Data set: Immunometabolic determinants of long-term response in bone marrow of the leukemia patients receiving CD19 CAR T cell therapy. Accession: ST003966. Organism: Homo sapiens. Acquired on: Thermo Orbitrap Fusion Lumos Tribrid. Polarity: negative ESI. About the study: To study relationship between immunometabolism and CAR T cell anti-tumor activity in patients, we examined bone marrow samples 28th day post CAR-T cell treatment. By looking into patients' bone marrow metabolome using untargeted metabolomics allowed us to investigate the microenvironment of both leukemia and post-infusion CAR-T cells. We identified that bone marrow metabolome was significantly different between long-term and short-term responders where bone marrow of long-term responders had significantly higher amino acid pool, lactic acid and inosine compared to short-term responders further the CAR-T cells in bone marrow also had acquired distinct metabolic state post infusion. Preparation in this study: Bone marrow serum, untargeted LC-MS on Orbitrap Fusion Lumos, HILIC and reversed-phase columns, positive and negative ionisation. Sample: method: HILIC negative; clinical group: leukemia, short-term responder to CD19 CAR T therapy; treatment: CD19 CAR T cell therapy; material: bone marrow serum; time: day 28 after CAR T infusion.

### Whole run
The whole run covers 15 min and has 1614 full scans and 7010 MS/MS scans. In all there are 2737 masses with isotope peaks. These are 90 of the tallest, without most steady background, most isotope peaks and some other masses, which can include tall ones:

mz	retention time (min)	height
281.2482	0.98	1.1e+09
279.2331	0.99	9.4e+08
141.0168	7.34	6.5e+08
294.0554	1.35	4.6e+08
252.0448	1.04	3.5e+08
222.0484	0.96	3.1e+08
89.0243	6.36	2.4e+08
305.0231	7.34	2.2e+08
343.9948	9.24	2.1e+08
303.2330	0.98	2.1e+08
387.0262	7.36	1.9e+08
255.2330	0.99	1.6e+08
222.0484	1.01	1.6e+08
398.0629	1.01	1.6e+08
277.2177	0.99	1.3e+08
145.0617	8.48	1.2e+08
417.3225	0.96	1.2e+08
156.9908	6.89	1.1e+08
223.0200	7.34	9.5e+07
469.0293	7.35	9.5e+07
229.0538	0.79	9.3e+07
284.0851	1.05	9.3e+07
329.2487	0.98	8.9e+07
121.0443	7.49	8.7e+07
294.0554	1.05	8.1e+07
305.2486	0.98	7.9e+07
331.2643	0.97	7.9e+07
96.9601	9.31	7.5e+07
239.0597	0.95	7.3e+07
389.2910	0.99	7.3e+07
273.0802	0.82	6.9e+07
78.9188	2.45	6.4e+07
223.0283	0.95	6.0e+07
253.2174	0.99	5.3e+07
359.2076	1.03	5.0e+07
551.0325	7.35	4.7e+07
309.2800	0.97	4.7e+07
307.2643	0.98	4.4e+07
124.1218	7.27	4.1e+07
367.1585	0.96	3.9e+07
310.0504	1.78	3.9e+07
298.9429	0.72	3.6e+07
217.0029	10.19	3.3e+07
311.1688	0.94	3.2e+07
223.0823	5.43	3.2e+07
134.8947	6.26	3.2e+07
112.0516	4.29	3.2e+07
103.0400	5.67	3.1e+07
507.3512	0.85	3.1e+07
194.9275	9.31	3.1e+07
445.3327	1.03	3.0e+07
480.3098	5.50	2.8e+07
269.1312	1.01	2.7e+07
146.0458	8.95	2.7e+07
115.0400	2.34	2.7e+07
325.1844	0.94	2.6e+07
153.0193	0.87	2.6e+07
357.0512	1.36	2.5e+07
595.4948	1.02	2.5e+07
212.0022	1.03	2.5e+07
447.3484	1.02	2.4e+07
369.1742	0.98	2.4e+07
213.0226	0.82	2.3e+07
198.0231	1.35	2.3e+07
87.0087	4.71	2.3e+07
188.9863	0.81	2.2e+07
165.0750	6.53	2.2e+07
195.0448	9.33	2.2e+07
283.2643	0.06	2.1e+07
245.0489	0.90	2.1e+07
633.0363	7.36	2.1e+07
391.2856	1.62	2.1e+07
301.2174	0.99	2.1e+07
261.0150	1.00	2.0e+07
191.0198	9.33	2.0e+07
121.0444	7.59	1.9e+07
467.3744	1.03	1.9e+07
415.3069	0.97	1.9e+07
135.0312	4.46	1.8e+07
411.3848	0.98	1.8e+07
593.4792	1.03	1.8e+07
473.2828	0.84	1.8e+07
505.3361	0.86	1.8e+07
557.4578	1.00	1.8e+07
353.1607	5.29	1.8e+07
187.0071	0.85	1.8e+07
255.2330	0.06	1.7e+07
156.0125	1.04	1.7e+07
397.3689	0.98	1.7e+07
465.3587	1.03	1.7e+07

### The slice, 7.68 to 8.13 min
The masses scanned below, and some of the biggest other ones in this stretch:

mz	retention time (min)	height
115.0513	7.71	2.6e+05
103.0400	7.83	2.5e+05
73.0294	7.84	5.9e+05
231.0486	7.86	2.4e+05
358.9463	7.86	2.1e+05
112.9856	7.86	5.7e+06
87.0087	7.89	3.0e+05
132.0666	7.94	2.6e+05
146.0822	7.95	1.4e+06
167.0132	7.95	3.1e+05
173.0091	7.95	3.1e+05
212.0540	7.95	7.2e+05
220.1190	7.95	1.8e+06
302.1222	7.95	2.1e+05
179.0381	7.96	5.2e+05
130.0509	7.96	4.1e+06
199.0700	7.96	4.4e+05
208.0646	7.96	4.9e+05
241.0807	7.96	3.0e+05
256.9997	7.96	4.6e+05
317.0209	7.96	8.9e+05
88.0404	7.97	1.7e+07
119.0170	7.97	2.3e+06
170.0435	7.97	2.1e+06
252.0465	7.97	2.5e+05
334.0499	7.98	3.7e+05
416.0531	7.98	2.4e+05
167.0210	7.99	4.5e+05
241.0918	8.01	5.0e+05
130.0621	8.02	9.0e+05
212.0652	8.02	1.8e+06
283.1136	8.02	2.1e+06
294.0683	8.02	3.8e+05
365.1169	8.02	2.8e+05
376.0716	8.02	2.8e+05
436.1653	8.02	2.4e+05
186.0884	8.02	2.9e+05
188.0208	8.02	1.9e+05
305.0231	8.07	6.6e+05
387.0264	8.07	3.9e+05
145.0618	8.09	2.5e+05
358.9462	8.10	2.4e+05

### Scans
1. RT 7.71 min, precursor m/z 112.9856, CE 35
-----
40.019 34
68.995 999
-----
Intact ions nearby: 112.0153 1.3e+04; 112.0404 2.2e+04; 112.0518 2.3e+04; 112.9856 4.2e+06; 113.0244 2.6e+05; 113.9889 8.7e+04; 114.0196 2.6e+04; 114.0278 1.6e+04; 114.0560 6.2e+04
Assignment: Tentatively Trifluoroacetic acid, O=C(O)C(F)(F)F or a related isomer (C2HF3O2, [M-H]-). Confidence 0.52. Likely class: Carboxylic acids and derivatives.
Possible structures for C2HF3O2 [M-H]- (probability): Trifluoroacetic acid, O=C(O)C(F)(F)F: 0.49 | not listed: 0.51
Fragment ions: 68.995 CF3- (loss of CO2)

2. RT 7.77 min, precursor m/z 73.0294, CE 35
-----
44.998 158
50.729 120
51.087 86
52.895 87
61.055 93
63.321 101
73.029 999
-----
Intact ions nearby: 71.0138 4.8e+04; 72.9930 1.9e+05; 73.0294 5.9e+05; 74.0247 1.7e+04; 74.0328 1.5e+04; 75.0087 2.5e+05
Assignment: Ion formula C3H5O2-; adduct and structure open.

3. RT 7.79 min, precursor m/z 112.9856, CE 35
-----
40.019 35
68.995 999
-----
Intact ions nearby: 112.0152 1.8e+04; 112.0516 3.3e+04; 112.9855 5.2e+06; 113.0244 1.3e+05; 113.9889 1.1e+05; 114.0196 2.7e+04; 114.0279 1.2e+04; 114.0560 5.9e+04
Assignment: Tentatively Trifluoroacetic acid, O=C(O)C(F)(F)F or a related isomer (C2HF3O2, [M-H]-). Confidence 0.52. Likely class: Carboxylic acids and derivatives.
Possible structures for C2HF3O2 [M-H]- (probability): Trifluoroacetic acid, O=C(O)C(F)(F)F: 0.49 | not listed: 0.51
Fragment ions: 68.995 CF3- (loss of CO2)

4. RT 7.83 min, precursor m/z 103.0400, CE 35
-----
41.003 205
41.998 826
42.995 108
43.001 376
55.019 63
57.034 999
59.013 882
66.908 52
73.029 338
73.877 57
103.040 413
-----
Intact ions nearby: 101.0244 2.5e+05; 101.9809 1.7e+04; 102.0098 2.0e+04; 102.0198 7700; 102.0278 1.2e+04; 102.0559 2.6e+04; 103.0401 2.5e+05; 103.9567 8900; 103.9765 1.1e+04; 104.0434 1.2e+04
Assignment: Ion formula C4H7O3-; adduct and structure open. Confidence 1.00.
Fragment ions: 103.040 C4H7O3- (precursor) | 73.029 C3H5O2- (loss of CH2O) | 59.013 C2H3O2- (loss of C2H4O) | 57.034 C3H5O- (loss of CH2O2) | 55.019 C3H3O- (loss of CH4O2) | 41.003 C2HO- (loss of C2H6O2)

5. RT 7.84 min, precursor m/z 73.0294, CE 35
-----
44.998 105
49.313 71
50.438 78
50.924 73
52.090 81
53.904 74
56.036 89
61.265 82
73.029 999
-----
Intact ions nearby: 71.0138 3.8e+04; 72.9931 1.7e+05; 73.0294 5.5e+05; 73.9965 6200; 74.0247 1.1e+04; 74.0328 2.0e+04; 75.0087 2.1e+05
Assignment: Ion formula C3H5O2-; adduct and structure open.

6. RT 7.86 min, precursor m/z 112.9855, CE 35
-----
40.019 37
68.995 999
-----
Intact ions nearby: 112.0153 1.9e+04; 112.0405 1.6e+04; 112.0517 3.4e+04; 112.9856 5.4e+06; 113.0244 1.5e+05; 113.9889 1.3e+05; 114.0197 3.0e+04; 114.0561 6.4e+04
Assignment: Tentatively Trifluoroacetic acid, O=C(O)C(F)(F)F or a related isomer (C2HF3O2, [M-H]-). Confidence 0.52. Likely class: Carboxylic acids and derivatives.
Possible structures for C2HF3O2 [M-H]- (probability): Trifluoroacetic acid, O=C(O)C(F)(F)F: 0.49 | not listed: 0.51
Fragment ions: 68.995 CF3- (loss of CO2)

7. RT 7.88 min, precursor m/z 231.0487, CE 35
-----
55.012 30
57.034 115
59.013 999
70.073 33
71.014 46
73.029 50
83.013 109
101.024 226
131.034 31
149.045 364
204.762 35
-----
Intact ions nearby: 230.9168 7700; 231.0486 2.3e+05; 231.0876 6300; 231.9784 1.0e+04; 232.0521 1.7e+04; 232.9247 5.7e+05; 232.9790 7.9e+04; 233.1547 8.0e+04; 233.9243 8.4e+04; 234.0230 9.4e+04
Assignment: Small ions: 149.045 C5H9O5-, 101.024 C4H5O3-, 83.013 C4H3O2-, 73.029 C3H5O2-, 59.013 C2H3O2-, 57.034 C3H5O-. No formula scored well. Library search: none.

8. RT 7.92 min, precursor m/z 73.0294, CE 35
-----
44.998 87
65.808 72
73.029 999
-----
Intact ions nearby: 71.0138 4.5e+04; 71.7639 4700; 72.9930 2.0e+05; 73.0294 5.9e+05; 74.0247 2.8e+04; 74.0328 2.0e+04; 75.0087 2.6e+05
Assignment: Ion formula C3H5O2-; adduct and structure open. This scan alone may not settle the call. Confidence 0.98.
Possible structures for C3H6O2 [M-H]- (probability): propionate, CCC(=O)O: 0.10 | Hydroxyacetone, CC(=O)CO: 0.04 | Methyl acetate, COC(C)=O: 0.03 | not listed: 0.83
Fragment ions: 73.029 C3H5O2- (precursor) | 44.998 CHO2- (loss of C2H4)

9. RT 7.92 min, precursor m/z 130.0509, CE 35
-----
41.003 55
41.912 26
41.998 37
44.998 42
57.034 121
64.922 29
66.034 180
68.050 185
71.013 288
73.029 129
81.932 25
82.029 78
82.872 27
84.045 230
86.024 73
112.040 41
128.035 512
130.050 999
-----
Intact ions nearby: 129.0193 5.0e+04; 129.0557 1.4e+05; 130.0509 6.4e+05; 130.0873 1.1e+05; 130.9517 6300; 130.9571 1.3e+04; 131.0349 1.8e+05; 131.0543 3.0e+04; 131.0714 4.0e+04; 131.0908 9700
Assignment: [M-H]-, C5H9NO3, O=C(O)C1CC(O)CN1, 4-hydroxyproline [level 2]. (Carboxylic acids and derivatives).
Fragment ions: 130.050 C5H8NO3- (precursor) | 112.040 C5H6NO2- (loss of H2O) | 86.024 C3H4NO2- (loss of C2H4O) | 84.045 C4H6NO- (loss of CH2O2) | 82.029 C4H4NO- (loss of CH4O2) | 73.029 C3H5O2- (loss of C2H3NO) | 71.013 C3H3O2- (loss of C2H5NO) | 68.050 C4H6N- (loss of CH2O3) | 66.034 C4H4N- (loss of CH2O2 + H2O) | 57.034 C3H5O- (loss of C2H3NO2)

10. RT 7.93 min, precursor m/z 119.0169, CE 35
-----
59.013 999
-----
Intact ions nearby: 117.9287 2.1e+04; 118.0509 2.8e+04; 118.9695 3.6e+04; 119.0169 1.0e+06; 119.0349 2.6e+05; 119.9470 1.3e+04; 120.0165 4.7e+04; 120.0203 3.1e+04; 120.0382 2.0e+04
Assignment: Best ion formula, uncertain: C4H7O2S-. This ion alone may not settle the call. Confidence 0.85.
Fragment ions: 59.013 C2H3O2- (loss of C2H4S)

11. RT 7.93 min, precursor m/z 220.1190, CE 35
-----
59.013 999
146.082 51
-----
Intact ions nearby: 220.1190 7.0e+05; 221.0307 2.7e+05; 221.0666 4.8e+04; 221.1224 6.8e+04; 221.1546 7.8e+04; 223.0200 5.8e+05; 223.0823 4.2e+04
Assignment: [M+CH3COO]- of C7H15NO3, probably Carnitine, C[N+](C)(C)CC(O)CC(=O)O. Confidence 0.75.
Possible structures for C7H16NO3 [M+CH3COO]- (probability): Carnitine, C[N+](C)(C)CC(O)CC(=O)O: 0.75 | not listed: 0.25
Fragment ions: 146.082 C6H12NO3- (loss of C3H6O2) | 59.013 C2H3O2- acetate or sugar cross-ring ion

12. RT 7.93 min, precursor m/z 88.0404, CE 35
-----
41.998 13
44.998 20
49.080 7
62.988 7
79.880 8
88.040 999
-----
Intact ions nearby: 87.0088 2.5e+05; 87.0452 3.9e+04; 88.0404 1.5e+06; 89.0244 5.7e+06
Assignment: Ion formula C3H6NO2-; adduct and structure open. Confidence 1.00.
Fragment ions: 88.040 C3H6NO2- (precursor) | 44.998 CHO2- (loss of C2H5N) | 41.998 CNO- (loss of C2H6O)

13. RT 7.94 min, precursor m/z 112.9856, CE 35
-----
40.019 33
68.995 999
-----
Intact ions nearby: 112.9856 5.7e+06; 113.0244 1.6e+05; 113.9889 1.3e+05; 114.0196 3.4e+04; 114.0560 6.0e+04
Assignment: Tentatively Trifluoroacetic acid, O=C(O)C(F)(F)F or a related isomer (C2HF3O2, [M-H]-). Confidence 0.52. Likely class: Carboxylic acids and derivatives.
Possible structures for C2HF3O2 [M-H]- (probability): Trifluoroacetic acid, O=C(O)C(F)(F)F: 0.49 | not listed: 0.51
Fragment ions: 68.995 CF3- (loss of CO2)

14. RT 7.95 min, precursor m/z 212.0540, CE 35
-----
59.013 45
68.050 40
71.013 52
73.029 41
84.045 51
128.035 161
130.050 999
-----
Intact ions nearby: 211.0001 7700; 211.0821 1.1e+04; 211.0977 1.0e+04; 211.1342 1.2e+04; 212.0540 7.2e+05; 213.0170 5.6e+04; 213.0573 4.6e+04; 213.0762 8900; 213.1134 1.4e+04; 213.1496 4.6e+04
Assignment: Appears at about the same time as scan 9, and the two masses fit one molecule, C5H9NO3, as [M-H]- there and [M-H+CH3COONa]- here. Going by this scan only: Small ions: 130.050 C5H8NO3-, 128.035 C5H6NO3-, 84.045 C4H6NO-, 71.013 C3H3O2-. No formula scored well. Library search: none.

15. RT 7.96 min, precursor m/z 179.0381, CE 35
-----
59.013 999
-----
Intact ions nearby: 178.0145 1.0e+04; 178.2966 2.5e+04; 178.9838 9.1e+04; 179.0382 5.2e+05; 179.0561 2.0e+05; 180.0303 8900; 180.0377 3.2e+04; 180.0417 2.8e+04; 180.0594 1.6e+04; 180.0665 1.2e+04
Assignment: Ion C6H11O4S-, likely [M-H]- of C6H12O4S; structure open. Confidence 0.91.
Fragment ions: 59.013 C2H3O2-

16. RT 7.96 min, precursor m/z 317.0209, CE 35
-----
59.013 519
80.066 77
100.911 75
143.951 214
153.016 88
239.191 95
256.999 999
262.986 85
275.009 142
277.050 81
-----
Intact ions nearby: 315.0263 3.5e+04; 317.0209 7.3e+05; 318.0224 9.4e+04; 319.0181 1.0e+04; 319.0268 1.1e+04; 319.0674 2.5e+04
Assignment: Neutral losses: C2H2O to 275.009, C2H4O2 to 256.999. Tentative formulas, best first: C9H11N4O5P2- 0.55. Top candidate: [M-H]- of C9H12N4O5P2. If C9H11N4O5P2-: assigned product ions: 275.009 C7H9N4O4P2-, 256.999 C7H7N4O3P2-, 59.013 C2H3O2-. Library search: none.

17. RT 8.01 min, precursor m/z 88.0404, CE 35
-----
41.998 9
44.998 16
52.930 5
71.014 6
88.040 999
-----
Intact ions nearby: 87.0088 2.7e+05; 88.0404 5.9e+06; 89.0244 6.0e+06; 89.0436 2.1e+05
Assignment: Ion formula C3H6NO2-; adduct and structure open. Confidence 1.00. Likely class: Carboxylic acids and derivatives.
Fragment ions: 88.040 C3H6NO2- (precursor) | 71.014 C3H3O2- (loss of NH3) | 44.998 CHO2- (loss of C2H5N) | 41.998 CNO- (loss of C2H6O)

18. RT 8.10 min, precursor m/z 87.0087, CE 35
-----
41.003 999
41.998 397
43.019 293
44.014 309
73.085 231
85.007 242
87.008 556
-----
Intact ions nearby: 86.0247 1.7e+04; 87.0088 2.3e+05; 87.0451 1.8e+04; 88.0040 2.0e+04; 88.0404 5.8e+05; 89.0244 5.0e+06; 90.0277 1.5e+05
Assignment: Ion formula C3H3O3-; adduct and structure open. Confidence 0.99.
Fragment ions: 43.019 C2H3O- (loss of CO2) | 41.003 C2HO- (loss of CH2O2)

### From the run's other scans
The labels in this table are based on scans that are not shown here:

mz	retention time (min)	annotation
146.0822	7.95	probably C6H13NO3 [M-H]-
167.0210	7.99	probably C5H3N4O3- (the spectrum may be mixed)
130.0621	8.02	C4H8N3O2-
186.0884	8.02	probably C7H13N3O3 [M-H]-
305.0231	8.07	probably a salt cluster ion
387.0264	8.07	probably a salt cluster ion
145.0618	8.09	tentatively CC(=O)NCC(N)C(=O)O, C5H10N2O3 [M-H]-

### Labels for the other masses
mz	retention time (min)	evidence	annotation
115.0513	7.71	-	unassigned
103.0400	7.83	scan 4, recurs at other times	C4H7O3- (perhaps background, or a peak's tail)
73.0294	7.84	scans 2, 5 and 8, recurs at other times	probably C3H5O2- (perhaps background, or a peak's tail)
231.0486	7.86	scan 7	unassigned
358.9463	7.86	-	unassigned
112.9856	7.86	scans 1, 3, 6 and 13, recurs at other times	tentatively Trifluoroacetic acid or an isomer, C2HF3O2 [M-H]-, usually a lab contaminant (perhaps background, or a peak's tail)
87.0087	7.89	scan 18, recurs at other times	C3H3O3- (perhaps background, or a peak's tail)
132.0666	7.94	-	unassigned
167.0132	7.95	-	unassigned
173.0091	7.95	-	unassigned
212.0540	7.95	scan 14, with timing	probably [M-H+CH3COONa]- of the molecule that gives 130.0509 (putatively 4-hydroxyproline)
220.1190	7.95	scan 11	likely Carnitine, C7H15NO3 [M+CH3COO]-
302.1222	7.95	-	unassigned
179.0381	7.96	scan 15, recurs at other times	probably C6H12O4S [M-H]- (perhaps background, or a peak's tail)
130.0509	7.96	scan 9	putatively 4-hydroxyproline, C5H9NO3 [M-H]-
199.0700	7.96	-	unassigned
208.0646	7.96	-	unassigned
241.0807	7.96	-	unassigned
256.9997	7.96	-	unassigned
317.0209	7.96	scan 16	unassigned
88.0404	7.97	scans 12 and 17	C3H6NO2-
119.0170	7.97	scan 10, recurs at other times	tentatively C4H7O2S- (perhaps background, or a peak's tail)
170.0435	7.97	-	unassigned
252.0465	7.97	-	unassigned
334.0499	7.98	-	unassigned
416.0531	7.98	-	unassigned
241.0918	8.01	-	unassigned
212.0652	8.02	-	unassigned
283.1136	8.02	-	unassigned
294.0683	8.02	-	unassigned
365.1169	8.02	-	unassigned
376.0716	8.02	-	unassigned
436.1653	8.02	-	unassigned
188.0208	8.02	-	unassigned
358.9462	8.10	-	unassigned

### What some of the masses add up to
- At 7.96 min, 2 masses probably come from one molecule, putatively 4-hydroxyproline (C5H9NO3): 130.0509 [M-H]- and 212.0540 [M-H+CH3COONa]-.